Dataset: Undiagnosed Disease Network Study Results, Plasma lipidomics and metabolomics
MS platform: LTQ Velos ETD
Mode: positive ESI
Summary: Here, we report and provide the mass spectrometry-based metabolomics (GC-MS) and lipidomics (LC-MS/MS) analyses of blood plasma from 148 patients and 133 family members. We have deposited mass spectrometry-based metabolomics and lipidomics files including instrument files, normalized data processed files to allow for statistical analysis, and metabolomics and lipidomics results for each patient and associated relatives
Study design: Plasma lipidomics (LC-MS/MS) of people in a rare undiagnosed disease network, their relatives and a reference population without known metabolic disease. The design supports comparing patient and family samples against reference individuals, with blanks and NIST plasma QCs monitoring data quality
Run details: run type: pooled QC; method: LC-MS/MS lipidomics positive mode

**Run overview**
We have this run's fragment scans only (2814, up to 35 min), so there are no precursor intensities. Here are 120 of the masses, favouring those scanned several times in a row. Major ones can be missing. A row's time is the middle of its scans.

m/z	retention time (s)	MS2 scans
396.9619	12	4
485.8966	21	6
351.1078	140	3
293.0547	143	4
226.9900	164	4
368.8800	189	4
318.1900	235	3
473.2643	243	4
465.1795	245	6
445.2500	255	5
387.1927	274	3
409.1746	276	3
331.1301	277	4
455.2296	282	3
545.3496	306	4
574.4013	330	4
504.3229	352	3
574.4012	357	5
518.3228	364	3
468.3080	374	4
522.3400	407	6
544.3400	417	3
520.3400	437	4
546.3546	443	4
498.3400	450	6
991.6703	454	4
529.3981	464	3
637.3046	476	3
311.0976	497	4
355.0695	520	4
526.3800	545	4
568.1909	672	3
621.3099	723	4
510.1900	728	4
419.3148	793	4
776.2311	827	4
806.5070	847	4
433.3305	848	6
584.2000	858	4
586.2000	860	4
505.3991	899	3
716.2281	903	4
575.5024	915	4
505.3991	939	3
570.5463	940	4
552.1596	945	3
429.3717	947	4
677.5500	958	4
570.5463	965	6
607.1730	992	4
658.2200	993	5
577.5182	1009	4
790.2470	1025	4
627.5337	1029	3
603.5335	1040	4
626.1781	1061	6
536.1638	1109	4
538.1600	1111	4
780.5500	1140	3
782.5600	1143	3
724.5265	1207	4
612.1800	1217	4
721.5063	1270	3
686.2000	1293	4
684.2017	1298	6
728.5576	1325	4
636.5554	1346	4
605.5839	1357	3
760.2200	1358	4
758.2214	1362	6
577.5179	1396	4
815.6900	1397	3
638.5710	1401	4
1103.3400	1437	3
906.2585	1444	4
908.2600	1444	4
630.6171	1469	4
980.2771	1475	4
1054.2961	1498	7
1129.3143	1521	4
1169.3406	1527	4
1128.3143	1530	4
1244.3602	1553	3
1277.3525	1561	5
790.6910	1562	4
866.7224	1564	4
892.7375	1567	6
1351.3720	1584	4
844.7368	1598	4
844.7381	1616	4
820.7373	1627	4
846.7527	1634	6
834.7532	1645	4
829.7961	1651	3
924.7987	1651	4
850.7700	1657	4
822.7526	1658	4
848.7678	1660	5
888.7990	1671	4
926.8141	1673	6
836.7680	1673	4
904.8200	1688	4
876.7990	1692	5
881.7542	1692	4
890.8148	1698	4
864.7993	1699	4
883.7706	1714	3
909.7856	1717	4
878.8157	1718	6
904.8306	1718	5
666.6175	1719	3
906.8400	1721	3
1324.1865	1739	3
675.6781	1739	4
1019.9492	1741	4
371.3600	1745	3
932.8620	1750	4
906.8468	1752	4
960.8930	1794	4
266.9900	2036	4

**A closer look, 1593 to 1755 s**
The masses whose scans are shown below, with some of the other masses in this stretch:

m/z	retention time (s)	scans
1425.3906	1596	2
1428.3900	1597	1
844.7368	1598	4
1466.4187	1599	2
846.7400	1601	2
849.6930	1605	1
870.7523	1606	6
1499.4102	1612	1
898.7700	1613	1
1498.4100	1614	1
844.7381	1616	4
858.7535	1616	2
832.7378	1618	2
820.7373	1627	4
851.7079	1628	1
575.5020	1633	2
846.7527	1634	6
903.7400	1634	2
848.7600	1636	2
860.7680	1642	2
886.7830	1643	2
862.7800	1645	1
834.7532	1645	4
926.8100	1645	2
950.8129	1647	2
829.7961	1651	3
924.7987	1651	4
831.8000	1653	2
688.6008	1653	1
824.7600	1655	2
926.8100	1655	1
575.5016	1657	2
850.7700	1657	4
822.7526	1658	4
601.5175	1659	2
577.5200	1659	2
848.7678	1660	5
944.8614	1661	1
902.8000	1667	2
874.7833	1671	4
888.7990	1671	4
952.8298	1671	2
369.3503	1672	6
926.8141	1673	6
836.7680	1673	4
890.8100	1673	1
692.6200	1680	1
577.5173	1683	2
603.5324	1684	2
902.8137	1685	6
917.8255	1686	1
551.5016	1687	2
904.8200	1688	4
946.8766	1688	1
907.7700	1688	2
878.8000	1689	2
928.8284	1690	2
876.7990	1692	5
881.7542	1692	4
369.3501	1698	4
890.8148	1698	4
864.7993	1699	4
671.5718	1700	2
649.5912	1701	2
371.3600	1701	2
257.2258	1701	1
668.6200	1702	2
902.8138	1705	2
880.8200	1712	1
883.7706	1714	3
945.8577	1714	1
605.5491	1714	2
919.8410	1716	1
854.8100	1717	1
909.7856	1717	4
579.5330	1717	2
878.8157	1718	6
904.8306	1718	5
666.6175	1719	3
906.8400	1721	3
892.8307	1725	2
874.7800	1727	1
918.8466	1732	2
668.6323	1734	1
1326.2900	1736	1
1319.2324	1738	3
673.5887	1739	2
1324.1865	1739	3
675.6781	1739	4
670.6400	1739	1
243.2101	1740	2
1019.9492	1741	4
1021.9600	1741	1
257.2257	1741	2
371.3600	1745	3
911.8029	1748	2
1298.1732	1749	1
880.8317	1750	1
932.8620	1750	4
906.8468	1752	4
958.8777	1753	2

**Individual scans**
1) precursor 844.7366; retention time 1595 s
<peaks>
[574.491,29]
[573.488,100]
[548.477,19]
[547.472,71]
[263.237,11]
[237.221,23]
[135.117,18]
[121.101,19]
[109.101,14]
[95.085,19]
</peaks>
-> Level 3: TG 50:4 | C53H94O6 | [M+NH4]+. Only the total of carbons and double bonds is known.
Fragment ions: 573.488: C37H65O4+; 547.472: C35H63O4+; 263.237: C18H31O+; 237.221: C16H29O+; 135.117: C10H15+; 121.101: C9H13+; 109.101: C8H13+; 95.085: C7H11+

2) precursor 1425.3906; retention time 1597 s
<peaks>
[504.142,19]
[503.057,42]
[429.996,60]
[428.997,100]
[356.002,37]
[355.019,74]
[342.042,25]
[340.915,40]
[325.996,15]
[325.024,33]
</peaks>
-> Reads as siloxane background ion. This scan alone may not settle the call.

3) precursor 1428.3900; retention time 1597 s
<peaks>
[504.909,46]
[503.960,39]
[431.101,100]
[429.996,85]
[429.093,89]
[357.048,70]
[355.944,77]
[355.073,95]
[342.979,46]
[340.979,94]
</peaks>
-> Reads as siloxane background ion. This scan alone may not settle the call.

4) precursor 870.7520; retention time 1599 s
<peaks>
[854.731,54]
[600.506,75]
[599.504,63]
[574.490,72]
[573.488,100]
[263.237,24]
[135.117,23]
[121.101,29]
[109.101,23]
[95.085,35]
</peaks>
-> Level 3: TG 52:5 | C55H96O6 | [M+NH4]+. Sum composition; the individual chains are not resolved.
Fragment ions: 599.504: C39H67O4+; 573.488: C37H65O4+; 263.237: C18H31O+; 135.117: C10H15+; 121.101: C9H13+; 109.101: C8H13+; 95.085: C7H11+

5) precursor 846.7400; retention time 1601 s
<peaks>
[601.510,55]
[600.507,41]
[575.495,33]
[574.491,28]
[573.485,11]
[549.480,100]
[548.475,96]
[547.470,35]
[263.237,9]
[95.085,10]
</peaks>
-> Ion formula C53H98NO6+; adduct and structure open. The selected precursor is its M+2 isotope peak.

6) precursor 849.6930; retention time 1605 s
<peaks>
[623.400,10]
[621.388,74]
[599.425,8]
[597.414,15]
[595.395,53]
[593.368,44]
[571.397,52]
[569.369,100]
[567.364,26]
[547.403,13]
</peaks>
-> Ion formula C53H94NaO6+; adduct and structure open. This scan alone may not settle the call.

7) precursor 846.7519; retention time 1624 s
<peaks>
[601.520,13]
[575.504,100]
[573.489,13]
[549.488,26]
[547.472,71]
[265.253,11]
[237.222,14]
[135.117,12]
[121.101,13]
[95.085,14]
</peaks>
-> Lipid: TG 50:3 (C53H96O6, [M+NH4]+).
Fragment ions: 601.520: C39H69O4+; 575.504: C37H67O4+; 573.489: C37H65O4+; 549.488: C35H65O4+; 547.472: C35H63O4+; 265.253: C18H33O+; 237.222: C16H29O+; 135.117: C10H15+; 121.101: C9H13+; 95.085: C7H11+

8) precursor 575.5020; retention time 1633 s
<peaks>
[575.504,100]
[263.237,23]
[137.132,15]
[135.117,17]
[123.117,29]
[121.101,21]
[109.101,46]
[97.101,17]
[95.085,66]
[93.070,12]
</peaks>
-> Ion formula C37H67O4+; adduct and structure open. Class: Glycerolipids.
Fragment ions: 575.504: C37H67O4+ precursor; 263.237: C18H31O+; 137.132: C10H17+; 135.117: C10H15+; 123.117: C9H15+; 121.101: C9H13+; 109.101: C8H13+; 97.101: C7H13+; 95.085: C7H11+; 93.070: C7H9+

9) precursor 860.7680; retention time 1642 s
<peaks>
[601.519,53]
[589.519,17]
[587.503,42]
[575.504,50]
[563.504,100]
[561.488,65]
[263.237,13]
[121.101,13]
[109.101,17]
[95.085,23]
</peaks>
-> [M+NH4]+ of TG 51:3, C54H98O6 (rule-based lipid annotation).
Fragment ions: 601.519: C39H69O4+; 589.519: C38H69O4+; 587.503: C38H67O4+; 575.504: C37H67O4+; 563.504: C36H67O4+; 561.488: C36H65O4+; 263.237: C18H31O+; 121.101: C9H13+; 109.101: C8H13+; 95.085: C7H11+

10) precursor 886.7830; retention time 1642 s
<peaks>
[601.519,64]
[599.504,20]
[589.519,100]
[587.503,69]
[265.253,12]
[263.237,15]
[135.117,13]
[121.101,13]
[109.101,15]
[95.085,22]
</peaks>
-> Level 3: TG 53:4 | C56H100O6 | [M+NH4]+.
Fragment ions: 601.519: C39H69O4+; 599.504: C39H67O4+; 589.519: C38H69O4+; 587.503: C38H67O4+; 265.253: C18H33O+; 263.237: C18H31O+; 135.117: C10H15+; 121.101: C9H13+; 109.101: C8H13+; 95.085: C7H11+

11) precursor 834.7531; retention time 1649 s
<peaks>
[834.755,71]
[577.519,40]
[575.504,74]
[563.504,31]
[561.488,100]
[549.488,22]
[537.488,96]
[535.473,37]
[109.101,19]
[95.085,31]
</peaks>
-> triacylglycerol; TG 49:2; C52H96O6; [M+NH4]+. Sum composition; the individual chains are not resolved.
Fragment ions: 834.755: C52H100NO6+ precursor; 577.519: C37H69O4+; 575.504: C37H67O4+; 563.504: C36H67O4+; 561.488: C36H65O4+; 549.488: C35H65O4+; 537.488: C34H65O4+; 535.473: C34H63O4+; 109.101: C8H13+; 95.085: C7H11+

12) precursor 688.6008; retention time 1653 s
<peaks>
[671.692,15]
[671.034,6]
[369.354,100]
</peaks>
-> [M+NH4]+ of CE 20:5, C47H74O2 (rule-based lipid annotation). The chain is known only by its carbons and double bonds.

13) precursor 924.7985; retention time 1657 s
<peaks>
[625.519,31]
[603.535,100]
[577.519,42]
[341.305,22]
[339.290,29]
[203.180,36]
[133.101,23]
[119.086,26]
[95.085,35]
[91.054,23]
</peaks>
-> Level 3: TG 56:6 | C59H102O6 | [M+NH4]+. Only the total of carbons and double bonds is known.
Fragment ions: 625.519: C41H69O4+; 603.535: C39H71O4+; 577.519: C37H69O4+; 341.305: C21H41O3+; 339.290: C21H39O3+; 203.180: C15H23+; 133.101: C10H13+; 119.086: C9H11+; 95.085: C7H11+; 91.054: C7H7+

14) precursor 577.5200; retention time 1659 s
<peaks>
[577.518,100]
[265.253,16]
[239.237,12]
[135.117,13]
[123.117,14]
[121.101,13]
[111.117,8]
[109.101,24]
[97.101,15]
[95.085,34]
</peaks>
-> Ion formula C37H69O4+; adduct and structure open. Class: Glycerolipids.
Fragment ions: 577.518: C37H69O4+ precursor; 265.253: C18H33O+; 239.237: C16H31O+; 135.117: C10H15+; 123.117: C9H15+; 121.101: C9H13+; 111.117: C8H15+; 109.101: C8H13+; 97.101: C7H13+; 95.085: C7H11+

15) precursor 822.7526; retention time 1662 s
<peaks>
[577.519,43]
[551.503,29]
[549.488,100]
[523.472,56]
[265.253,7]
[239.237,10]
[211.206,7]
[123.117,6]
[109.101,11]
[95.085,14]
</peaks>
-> Lipid: TG 48:1 (C51H96O6, [M+NH4]+).
Fragment ions: 577.519: C37H69O4+; 551.503: C35H67O4+; 549.488: C35H65O4+; 523.472: C33H63O4+; 265.253: C18H33O+; 239.237: C16H31O+; 211.206: C14H27O+; 123.117: C9H15+; 109.101: C8H13+; 95.085: C7H11+

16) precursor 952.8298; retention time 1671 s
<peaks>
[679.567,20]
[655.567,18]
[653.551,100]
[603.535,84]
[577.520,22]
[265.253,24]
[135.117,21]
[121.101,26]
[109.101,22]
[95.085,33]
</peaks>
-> triacylglycerol; TG 58:6; C61H106O6; [M+NH4]+. Sum composition; the individual chains are not resolved.
Fragment ions: 679.567: C45H75O4+; 655.567: C43H75O4+; 653.551: C43H73O4+; 603.535: C39H71O4+; 577.520: C37H69O4+; 265.253: C18H33O+; 135.117: C10H15+; 121.101: C9H13+; 109.101: C8H13+; 95.085: C7H11+

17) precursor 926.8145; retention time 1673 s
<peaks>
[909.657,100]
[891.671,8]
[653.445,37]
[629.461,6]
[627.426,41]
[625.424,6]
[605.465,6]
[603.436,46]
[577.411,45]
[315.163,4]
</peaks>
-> Tentative composition C59H108NO6+. This scan alone may not settle the call. Much of the strong signal is not assigned to this ion.

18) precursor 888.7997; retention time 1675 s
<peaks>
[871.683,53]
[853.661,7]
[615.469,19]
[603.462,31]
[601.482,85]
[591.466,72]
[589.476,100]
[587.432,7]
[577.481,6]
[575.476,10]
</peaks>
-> Tentative composition C56H106NO6+. This scan alone may not settle the call. Much of the strong signal is not assigned to this ion.

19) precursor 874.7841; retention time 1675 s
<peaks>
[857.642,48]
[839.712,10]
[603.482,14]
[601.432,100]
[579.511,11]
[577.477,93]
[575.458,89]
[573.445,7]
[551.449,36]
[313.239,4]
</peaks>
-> Tentative composition C55H104NO6+. Much of the strong signal is not assigned to this ion.

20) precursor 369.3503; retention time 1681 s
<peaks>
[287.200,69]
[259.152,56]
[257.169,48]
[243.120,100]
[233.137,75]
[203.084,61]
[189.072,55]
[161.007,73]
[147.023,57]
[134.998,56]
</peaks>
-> Ion formula C27H45+; adduct and structure open. This scan alone may not settle the call. Much of the strong signal is not assigned to this ion.

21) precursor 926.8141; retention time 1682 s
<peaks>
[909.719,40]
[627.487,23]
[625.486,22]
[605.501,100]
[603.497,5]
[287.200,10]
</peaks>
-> Tentative composition C59H108NO6+. This scan alone may not settle the call.
Fragment ions: 627.487: C39H65NO5+•; 605.501: C37H67NO5+•; 603.497: C38H67O5+; 287.200: C19H27O2+

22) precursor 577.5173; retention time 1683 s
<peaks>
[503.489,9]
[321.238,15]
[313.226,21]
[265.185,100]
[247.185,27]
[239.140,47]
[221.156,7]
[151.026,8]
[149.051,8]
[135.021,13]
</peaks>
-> Ion formula C37H69O4+; adduct and structure open. This scan alone may not settle the call. Much of the strong signal is not assigned to this ion.

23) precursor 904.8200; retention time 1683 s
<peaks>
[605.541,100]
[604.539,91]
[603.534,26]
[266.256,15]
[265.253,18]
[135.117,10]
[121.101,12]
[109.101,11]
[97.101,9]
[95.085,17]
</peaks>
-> Ion formula C57H108NO6+; adduct and structure open. The selected precursor is its M+2 isotope peak.

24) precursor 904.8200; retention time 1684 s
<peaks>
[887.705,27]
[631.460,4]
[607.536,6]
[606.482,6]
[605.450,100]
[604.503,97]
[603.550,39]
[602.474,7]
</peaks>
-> Tentative composition C57H108NO6+. The selected precursor is its M+2 isotope peak.

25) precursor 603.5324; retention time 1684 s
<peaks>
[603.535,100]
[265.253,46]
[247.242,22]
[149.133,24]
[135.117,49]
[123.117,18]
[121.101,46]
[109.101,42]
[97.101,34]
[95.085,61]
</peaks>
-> Ion formula C39H71O4+; adduct and structure open.
Fragment ions: 603.535: C39H71O4+ precursor; 265.253: C18H33O+; 247.242: C18H31+; 149.133: C11H17+; 135.117: C10H15+; 123.117: C9H15+; 121.101: C9H13+; 109.101: C8H13+; 97.101: C7H13+; 95.085: C7H11+

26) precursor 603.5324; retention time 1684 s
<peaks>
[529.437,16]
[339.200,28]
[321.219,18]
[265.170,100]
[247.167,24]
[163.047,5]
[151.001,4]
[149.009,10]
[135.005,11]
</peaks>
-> Tentative composition C39H71O4+. This scan alone may not settle the call. Much of the strong signal is not assigned to this ion.

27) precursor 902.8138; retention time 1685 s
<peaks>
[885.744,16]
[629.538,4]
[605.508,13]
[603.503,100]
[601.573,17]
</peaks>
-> Tentative composition C57H108NO6+. This scan alone may not settle the call.

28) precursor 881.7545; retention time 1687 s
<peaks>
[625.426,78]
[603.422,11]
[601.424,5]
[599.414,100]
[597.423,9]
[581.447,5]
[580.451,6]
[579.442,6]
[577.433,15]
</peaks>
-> Ion formula C55H102NaO6+; adduct and structure open. This scan alone may not settle the call. Much of the strong signal is not assigned to this ion.

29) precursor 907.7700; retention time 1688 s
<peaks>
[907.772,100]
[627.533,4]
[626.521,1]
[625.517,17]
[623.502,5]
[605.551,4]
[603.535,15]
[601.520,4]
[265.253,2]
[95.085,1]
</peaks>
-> C57H104NaO6+; most likely C57H104O6 as [M+Na]+. No structure assigned.
Fragment ions: 907.772: C57H104NaO6+ precursor; 623.502: C39H68NaO4+; 605.551: C39H73O4+; 603.535: C39H71O4+; 601.520: C39H69O4+; 265.253: C18H33O+; 95.085: C7H11+

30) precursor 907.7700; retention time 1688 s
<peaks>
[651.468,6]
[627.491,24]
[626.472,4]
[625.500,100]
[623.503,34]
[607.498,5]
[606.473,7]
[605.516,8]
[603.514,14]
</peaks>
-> Ion formula C57H104NaO6+; adduct and structure open. This scan alone may not settle the call.

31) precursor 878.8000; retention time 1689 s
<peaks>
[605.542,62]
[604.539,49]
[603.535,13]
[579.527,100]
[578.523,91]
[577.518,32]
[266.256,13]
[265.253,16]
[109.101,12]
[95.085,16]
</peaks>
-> Small ions: 109.101 C8H13+, 95.085 C7H11+.

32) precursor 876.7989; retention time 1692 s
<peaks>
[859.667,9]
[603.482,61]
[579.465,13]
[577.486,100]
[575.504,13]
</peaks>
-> Ion formula C55H106NO6+; adduct and structure open. This scan alone may not settle the call.

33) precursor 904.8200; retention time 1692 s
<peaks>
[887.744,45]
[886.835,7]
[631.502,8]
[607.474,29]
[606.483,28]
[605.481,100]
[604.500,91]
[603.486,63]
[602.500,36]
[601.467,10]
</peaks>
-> Tentative composition C57H108NO6+. The selected precursor is its M+2 isotope peak.

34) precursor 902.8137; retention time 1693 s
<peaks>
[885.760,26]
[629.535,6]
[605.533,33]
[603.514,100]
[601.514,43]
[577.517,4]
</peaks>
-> Comes out with scan 29, and together they fit one molecule, C57H104O6, as [M+Na]+ there and [M+NH4]+ here. The ion is then C57H108NO6+.

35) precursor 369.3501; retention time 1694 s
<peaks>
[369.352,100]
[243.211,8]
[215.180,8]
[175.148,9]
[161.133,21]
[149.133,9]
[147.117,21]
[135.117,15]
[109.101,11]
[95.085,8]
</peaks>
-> Ion formula C27H45+; adduct and structure open.
Fragment ions: 369.352: C27H45+ precursor; 243.211: C18H27+ (C9H18 lost); 215.180: C16H23+ (C11H22 lost); 175.148: C13H19+ (C14H26 lost); 161.133: C12H17+; 149.133: C11H17+; 147.117: C11H15+; 135.117: C10H15+; 109.101: C8H13+; 95.085: C7H11+

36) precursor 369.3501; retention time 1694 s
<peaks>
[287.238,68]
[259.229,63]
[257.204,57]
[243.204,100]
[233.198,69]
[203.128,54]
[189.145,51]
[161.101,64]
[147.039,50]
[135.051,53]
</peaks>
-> Ion formula C27H45+; adduct and structure open. This scan alone may not settle the call. Much of the strong signal is not assigned to this ion.

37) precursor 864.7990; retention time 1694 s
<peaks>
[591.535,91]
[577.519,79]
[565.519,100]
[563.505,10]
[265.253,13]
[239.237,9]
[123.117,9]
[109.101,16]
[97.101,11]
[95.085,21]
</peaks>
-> Lipid: TG 51:1 (C54H102O6, [M+NH4]+). Sum composition; the individual chains are not resolved.
Fragment ions: 591.535: C38H71O4+; 577.519: C37H69O4+; 565.519: C36H69O4+; 563.505: C36H67O4+; 265.253: C18H33O+; 239.237: C16H31O+; 123.117: C9H15+; 109.101: C8H13+; 97.101: C7H13+; 95.085: C7H11+

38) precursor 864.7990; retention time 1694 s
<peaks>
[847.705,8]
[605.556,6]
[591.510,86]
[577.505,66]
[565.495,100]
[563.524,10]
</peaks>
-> Tentative composition C54H106NO6+. Much of the strong signal is not assigned to this ion.

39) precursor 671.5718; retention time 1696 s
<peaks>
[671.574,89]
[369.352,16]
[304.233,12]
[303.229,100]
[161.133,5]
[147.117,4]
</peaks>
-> C45H76O2, [M+Na]+: CE 18:2 or an isomer (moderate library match). Double-bond position and branching are not determined.
Fragment ions: 671.574: C45H76NaO2+ precursor; 369.352: C27H45+; 303.229: C18H32NaO2+; 161.133: C12H17+

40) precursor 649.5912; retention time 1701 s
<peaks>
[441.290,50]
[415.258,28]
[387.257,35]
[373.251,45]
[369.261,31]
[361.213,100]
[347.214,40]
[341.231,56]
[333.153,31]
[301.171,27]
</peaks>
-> Appears at about the same time as scan 39, and together they fit one molecule, C45H76O2, as [M+Na]+ there and [M+H]+ here. That would make the ion C45H77O2+.

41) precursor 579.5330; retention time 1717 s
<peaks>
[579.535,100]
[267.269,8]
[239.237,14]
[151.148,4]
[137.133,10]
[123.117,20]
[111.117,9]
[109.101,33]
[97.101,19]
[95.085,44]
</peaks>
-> Ion formula C37H71O4+; adduct and structure open.
Fragment ions: 579.535: C37H71O4+ precursor; 267.269: C18H35O+; 239.237: C16H31O+; 151.148: C11H19+; 137.133: C10H17+; 123.117: C9H15+; 111.117: C8H15+; 109.101: C8H13+; 97.101: C7H13+; 95.085: C7H11+

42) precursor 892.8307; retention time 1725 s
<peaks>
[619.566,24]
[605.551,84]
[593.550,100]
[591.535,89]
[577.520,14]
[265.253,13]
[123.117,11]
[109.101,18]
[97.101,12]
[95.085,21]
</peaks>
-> triacylglycerol; TG 53:1; C56H106O6; [M+NH4]+.
Fragment ions: 619.566: C40H75O4+; 605.551: C39H73O4+; 593.550: C38H73O4+; 591.535: C38H71O4+; 577.520: C37H69O4+; 265.253: C18H33O+; 123.117: C9H15+; 109.101: C8H13+; 97.101: C7H13+; 95.085: C7H11+

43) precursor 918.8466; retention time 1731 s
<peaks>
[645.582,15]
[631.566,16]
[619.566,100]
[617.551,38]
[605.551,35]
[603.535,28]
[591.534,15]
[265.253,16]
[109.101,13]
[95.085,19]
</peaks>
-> [M+NH4]+ of TG 55:2, C58H108O6 (rule-based lipid annotation). Sum composition; the individual chains are not resolved.
Fragment ions: 645.582: C42H77O4+; 631.566: C41H75O4+; 619.566: C40H75O4+; 617.551: C40H73O4+; 605.551: C39H73O4+; 603.535: C39H71O4+; 591.534: C38H71O4+; 265.253: C18H33O+; 109.101: C8H13+; 95.085: C7H11+

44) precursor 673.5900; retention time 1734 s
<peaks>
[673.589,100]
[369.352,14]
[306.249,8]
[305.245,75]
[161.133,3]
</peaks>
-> C45H78NaO2+; most likely C45H78O2 as [M+Na]+. No structure assigned.
Fragment ions: 673.589: C45H78NaO2+ precursor; 369.352: C27H45+; 305.245: C18H34NaO2+; 161.133: C12H17+

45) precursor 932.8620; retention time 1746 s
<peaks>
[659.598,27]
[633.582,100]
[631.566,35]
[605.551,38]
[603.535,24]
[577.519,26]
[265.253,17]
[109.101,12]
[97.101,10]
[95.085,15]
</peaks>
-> triacylglycerol; TG 56:2; C59H110O6; [M+NH4]+.
Fragment ions: 659.598: C43H79O4+; 633.582: C41H77O4+; 631.566: C41H75O4+; 605.551: C39H73O4+; 603.535: C39H71O4+; 577.519: C37H69O4+; 265.253: C18H33O+; 109.101: C8H13+; 97.101: C7H13+; 95.085: C7H11+

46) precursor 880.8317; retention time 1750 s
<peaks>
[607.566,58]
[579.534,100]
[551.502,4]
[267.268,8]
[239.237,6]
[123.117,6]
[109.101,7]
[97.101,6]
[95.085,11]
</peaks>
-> triacylglycerol; TG 52:0; C55H106O6; [M+NH4]+. Only the total of carbons and double bonds is known.
Fragment ions: 607.566: C39H75O4+; 579.534: C37H71O4+; 551.502: C35H67O4+; 267.268: C18H35O+; 239.237: C16H31O+; 123.117: C9H15+; 109.101: C8H13+; 97.101: C7H13+; 95.085: C7H11+

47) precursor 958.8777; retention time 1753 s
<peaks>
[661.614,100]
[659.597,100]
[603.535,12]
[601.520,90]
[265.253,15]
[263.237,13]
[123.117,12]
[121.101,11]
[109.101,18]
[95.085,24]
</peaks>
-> Lipid: TG 58:3 (C61H112O6, [M+NH4]+).
Fragment ions: 661.614: C43H81O4+; 659.597: C43H79O4+; 603.535: C39H71O4+; 601.520: C39H69O4+; 265.253: C18H33O+; 263.237: C18H31O+; 123.117: C9H15+; 121.101: C9H13+; 109.101: C8H13+; 95.085: C7H11+

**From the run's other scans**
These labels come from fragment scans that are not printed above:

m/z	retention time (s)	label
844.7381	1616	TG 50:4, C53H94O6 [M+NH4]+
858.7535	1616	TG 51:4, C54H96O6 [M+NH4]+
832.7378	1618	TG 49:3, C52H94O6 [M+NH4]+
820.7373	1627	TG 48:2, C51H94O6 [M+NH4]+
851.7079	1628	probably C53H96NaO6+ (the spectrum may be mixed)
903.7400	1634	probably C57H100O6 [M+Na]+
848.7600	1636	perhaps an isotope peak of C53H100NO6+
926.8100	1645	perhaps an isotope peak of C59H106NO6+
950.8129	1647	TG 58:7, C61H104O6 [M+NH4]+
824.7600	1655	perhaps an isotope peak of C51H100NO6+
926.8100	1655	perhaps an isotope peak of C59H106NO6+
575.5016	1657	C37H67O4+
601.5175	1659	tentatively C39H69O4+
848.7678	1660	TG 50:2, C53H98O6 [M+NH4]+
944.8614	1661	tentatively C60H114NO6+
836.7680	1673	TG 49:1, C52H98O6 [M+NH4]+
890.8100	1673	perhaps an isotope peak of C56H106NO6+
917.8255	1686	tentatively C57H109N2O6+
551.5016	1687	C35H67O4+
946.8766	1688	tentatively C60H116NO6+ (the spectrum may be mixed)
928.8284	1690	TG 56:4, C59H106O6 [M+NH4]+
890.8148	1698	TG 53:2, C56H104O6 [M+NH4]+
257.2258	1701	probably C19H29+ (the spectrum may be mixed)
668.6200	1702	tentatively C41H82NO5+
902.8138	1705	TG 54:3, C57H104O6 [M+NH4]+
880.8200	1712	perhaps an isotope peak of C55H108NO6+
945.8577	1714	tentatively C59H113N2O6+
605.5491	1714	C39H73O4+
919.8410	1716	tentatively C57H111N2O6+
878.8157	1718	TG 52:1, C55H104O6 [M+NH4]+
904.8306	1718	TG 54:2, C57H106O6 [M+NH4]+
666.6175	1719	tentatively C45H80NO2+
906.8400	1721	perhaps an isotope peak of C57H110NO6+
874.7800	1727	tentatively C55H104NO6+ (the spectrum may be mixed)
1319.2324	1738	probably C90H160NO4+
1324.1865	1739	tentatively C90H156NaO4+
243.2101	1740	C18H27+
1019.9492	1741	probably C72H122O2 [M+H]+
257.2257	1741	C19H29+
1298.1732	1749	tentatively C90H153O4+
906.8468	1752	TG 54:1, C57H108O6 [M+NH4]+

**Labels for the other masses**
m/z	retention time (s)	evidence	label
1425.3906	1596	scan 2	probably a siloxane background ion
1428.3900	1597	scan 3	probably a siloxane background ion
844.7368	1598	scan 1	TG 50:4, C53H94O6 [M+NH4]+
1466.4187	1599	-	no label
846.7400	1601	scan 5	perhaps an isotope peak of C53H98NO6+
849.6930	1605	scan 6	probably C53H94NaO6+
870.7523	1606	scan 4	TG 52:5, C55H96O6 [M+NH4]+
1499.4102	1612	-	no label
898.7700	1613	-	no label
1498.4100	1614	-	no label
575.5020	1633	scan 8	C37H67O4+
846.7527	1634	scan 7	TG 50:3, C53H96O6 [M+NH4]+
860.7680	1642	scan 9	TG 51:3, C54H98O6 [M+NH4]+
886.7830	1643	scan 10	TG 53:4, C56H100O6 [M+NH4]+
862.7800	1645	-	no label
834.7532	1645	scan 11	TG 49:2, C52H96O6 [M+NH4]+
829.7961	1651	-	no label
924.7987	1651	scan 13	TG 56:6, C59H102O6 [M+NH4]+
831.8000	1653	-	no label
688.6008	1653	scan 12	CE 20:5, C47H74O2 [M+NH4]+
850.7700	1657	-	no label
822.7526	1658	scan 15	TG 48:1, C51H96O6 [M+NH4]+
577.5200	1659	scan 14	C37H69O4+
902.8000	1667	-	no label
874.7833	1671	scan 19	tentatively C55H104NO6+ (the spectrum may be mixed)
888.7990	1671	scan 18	tentatively C56H106NO6+ (the spectrum may be mixed)
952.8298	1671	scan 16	TG 58:6, C61H106O6 [M+NH4]+
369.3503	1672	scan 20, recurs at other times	probably C27H45+ (the spectrum may be mixed) (perhaps background, or a peak's tail)
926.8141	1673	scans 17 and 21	tentatively C59H108NO6+ (the spectrum may be mixed)
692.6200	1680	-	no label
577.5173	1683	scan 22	probably C37H69O4+ (the spectrum may be mixed)
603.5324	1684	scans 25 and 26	C39H71O4+
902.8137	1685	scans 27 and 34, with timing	probably [M+NH4]+ of the molecule that gives 907.7700 (C57H104O6)
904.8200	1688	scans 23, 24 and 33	perhaps an isotope peak of C57H108NO6+
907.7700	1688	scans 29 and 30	probably C57H104O6 [M+Na]+
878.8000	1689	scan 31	no label
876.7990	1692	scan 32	probably C55H106NO6+
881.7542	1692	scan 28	probably C55H102NaO6+ (the spectrum may be mixed)
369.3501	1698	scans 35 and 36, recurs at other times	C27H45+ (perhaps background, or a peak's tail)
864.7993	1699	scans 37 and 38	TG 51:1, C54H102O6 [M+NH4]+
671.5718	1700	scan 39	tentatively CE 18:2 or an isomer, C45H76O2 [M+Na]+
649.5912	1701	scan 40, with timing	probably [M+H]+ of the molecule that gives 671.5718 (tentatively CE 18:2 or an isomer)
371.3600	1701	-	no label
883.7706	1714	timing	probably [M+Na]+ of the molecule that gives 878.8157 (TG 52:1)
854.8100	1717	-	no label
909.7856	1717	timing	probably [M+Na]+ of the molecule that gives 904.8306 (TG 54:2)
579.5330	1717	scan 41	C37H71O4+
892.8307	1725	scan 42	TG 53:1, C56H106O6 [M+NH4]+
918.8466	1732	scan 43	TG 55:2, C58H108O6 [M+NH4]+
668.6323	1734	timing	probably [M+NH4]+ of the molecule that gives 673.5887 (C45H78O2)
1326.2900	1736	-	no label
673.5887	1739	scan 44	probably C45H78O2 [M+Na]+
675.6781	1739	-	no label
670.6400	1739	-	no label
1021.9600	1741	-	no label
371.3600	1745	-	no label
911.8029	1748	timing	probably [M+Na]+ of the molecule that gives 906.8468 (TG 54:1)
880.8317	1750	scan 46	TG 52:0, C55H106O6 [M+NH4]+
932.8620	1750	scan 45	TG 56:2, C59H110O6 [M+NH4]+
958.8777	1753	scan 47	TG 58:3, C61H112O6 [M+NH4]+

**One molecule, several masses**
- At 1688 s, 2 masses probably come from one molecule, C57H104O6: 907.7700 [M+Na]+ and 902.8137 [M+NH4]+.
- At 1700 s, 2 masses probably come from one molecule, tentatively CE 18:2 or an isomer (C45H76O2): 671.5718 [M+Na]+ and 649.5912 [M+H]+.
- At 1718 s, 2 masses probably come from one molecule, TG 52:1 (C55H104O6): 878.8157 [M+NH4]+ and 883.7706 [M+Na]+.
- At 1718 s, 2 masses probably come from one molecule, TG 54:2 (C57H106O6): 904.8306 [M+NH4]+ and 909.7856 [M+Na]+.
- At 1739 s, 2 masses probably come from one molecule, C45H78O2: 673.5887 [M+Na]+ and 668.6323 [M+NH4]+.
- At 1752 s, 2 masses probably come from one molecule, TG 54:1 (C57H108O6): 906.8468 [M+NH4]+ and 911.8029 [M+Na]+.